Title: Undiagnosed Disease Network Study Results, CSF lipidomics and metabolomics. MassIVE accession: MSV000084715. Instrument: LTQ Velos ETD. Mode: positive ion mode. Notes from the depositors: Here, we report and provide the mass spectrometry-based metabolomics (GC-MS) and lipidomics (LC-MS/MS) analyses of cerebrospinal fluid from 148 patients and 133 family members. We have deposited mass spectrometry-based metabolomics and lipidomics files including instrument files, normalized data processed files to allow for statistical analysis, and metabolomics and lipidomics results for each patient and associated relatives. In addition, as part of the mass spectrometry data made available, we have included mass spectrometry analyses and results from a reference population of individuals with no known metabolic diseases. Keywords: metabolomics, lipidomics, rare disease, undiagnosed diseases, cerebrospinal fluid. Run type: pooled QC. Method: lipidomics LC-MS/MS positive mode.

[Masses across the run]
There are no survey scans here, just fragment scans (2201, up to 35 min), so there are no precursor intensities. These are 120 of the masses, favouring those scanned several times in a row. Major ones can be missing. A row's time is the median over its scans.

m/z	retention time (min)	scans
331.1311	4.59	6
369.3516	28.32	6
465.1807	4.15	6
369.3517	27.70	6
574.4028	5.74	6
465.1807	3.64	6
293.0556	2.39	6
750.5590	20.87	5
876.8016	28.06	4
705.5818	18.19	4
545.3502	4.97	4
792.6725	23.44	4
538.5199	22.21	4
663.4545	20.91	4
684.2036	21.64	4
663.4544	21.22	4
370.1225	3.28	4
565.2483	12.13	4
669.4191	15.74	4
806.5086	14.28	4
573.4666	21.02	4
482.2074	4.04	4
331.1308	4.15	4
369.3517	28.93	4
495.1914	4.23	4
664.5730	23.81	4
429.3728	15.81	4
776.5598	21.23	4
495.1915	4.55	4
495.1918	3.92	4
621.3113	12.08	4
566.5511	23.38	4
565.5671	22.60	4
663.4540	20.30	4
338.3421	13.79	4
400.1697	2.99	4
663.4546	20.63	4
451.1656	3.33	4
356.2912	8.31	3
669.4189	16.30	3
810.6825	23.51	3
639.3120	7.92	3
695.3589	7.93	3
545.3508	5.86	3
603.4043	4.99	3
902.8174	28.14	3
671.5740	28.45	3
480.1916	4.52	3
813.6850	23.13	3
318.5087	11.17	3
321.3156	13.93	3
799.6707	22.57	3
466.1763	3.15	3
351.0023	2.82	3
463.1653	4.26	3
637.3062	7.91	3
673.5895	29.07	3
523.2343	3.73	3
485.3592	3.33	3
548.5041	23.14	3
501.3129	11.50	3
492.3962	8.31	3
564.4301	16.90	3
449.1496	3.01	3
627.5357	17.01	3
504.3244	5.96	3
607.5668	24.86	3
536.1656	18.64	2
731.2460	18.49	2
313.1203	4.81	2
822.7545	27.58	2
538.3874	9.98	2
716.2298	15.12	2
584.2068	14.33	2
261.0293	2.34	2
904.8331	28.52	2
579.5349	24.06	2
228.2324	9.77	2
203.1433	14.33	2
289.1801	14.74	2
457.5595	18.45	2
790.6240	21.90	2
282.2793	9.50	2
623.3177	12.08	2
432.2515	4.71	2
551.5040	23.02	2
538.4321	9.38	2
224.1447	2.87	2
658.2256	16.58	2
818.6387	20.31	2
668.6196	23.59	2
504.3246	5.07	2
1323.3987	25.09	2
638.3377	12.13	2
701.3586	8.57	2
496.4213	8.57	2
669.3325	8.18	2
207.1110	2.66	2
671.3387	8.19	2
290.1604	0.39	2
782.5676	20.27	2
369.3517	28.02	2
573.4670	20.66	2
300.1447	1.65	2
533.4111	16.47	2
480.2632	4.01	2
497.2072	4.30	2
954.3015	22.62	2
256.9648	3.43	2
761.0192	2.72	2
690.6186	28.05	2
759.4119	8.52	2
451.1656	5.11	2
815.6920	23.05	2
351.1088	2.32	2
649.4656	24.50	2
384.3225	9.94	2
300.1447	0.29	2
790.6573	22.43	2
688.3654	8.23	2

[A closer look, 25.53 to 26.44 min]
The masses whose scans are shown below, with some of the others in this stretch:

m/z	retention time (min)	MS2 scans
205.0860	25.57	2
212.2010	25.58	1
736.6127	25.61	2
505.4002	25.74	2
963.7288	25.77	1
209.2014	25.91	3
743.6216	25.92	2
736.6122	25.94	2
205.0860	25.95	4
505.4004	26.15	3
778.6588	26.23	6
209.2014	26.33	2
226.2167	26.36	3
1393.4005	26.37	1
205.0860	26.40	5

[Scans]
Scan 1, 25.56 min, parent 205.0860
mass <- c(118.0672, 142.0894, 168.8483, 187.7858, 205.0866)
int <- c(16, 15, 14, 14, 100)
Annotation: Best ion formula, uncertain: C12H13O3+. This scan alone may not settle the call.

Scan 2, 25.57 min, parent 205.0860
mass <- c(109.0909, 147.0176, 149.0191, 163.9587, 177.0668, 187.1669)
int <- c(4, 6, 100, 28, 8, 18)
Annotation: Best ion formula, uncertain: C12H13O3+. This scan alone may not settle the call. Some main peaks are unassigned, so the spectrum may be mixed.

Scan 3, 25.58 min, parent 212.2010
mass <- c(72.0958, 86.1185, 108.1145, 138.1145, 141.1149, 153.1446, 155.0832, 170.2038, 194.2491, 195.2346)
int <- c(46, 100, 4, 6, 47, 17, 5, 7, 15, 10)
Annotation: Best ion formula, uncertain: C13H26NO+. Some main peaks are unassigned, so the spectrum may be mixed.

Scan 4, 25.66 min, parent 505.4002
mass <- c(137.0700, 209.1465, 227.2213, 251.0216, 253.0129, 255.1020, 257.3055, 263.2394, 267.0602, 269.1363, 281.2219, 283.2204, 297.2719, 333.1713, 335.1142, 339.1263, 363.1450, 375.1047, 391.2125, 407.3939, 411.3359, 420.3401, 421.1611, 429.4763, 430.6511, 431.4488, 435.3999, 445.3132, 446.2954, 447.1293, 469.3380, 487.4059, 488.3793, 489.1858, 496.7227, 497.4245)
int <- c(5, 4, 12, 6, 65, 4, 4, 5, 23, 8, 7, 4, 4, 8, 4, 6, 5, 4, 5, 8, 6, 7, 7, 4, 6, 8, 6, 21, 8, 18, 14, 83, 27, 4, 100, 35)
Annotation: Best ion formula, uncertain: C30H53N2O4+. This scan alone may not settle the call. Some main peaks are unassigned, so the spectrum may be mixed.

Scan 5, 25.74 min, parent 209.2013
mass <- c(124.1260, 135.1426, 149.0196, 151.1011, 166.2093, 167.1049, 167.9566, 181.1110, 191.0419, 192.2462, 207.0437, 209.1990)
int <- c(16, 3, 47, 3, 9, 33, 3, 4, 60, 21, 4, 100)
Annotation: Composition C13H25N2+; not identified further. This scan alone may not settle the call.

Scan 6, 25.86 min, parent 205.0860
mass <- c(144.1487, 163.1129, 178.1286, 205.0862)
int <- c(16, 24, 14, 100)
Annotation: Best ion formula, uncertain: C12H13O3+.

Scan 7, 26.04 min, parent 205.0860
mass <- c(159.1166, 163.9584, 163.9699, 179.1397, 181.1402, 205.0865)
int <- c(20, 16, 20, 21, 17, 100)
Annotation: Best ion formula, uncertain: C12H13O3+. This scan alone may not settle the call.

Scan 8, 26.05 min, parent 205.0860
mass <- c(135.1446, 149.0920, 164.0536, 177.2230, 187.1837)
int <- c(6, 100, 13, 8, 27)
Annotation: Best ion formula, uncertain: C12H13O3+. This scan alone may not settle the call. Some main peaks are unassigned, so the spectrum may be mixed.

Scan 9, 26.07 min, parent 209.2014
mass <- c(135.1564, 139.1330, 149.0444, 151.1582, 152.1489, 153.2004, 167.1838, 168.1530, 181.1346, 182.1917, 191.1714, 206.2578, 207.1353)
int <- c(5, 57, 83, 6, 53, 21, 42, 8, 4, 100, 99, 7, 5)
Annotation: Composition C13H25N2+; not identified further. This scan alone may not settle the call.

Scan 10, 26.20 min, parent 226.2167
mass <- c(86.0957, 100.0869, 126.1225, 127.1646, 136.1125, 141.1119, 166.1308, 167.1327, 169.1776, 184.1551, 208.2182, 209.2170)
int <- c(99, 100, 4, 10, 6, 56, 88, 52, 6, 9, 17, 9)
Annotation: Best ion formula, uncertain: C14H28NO+. This scan alone may not settle the call.

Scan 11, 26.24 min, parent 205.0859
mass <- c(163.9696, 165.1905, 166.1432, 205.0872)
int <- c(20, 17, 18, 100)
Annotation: Best ion formula, uncertain: C12H13O3+.

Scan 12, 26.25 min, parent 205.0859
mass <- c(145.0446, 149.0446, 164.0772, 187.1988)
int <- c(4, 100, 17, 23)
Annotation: Likely siloxane background ion. Confidence 0.95.

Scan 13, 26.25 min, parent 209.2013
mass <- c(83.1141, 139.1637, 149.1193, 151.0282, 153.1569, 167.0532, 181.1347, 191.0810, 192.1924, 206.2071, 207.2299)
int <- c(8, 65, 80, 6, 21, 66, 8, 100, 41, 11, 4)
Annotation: Composition C13H25N2+; not identified further. This scan alone may not settle the call.

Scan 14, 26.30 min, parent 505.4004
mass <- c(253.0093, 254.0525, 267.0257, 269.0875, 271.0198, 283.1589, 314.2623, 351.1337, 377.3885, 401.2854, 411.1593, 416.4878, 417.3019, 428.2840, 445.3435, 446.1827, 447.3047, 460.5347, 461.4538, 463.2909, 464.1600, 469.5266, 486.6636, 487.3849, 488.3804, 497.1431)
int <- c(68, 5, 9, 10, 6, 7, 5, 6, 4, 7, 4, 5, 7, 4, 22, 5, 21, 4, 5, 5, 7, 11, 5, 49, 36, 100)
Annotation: Best ion formula, uncertain: C30H53N2O4+.

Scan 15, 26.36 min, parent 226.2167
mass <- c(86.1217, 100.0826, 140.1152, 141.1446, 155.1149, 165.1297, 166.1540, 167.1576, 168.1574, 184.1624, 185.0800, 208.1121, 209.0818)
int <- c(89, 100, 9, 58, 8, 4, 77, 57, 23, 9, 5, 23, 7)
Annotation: Best ion formula, uncertain: C14H28NO+. This scan alone may not settle the call. Some main peaks are unassigned, so the spectrum may be mixed.

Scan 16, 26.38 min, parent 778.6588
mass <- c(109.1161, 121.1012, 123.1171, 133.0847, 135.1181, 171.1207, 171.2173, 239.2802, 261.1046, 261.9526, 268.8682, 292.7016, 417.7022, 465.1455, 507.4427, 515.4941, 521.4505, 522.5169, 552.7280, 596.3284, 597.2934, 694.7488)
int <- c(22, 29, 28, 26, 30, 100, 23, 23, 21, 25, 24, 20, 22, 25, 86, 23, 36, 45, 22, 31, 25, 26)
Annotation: Fragments with one fitting formula: 123.1171 C9H15+, 121.1012 C9H13+.

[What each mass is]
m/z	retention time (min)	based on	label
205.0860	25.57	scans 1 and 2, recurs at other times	tentatively C12H13O3+ (perhaps background, or a peak's tail)
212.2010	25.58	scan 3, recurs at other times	tentatively C13H26NO+ (the spectrum may be mixed) (perhaps background, or a peak's tail)
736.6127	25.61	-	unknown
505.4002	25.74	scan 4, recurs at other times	tentatively C30H53N2O4+ (the spectrum may be mixed) (perhaps background, or a peak's tail)
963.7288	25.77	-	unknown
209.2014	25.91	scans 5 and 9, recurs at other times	probably C13H25N2+ (perhaps background, or a peak's tail)
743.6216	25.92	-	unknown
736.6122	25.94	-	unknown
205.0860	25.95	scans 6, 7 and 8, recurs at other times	tentatively C12H13O3+ (perhaps background, or a peak's tail)
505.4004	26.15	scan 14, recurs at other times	tentatively C30H53N2O4+ (perhaps background, or a peak's tail)
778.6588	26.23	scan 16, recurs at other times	unknown (perhaps background, or a peak's tail)
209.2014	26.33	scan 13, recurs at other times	probably C13H25N2+ (perhaps background, or a peak's tail)
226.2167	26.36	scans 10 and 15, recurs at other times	tentatively C14H28NO+ (perhaps background, or a peak's tail)
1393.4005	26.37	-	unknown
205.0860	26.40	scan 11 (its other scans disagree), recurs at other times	tentatively C12H13O3+ (perhaps background, or a peak's tail)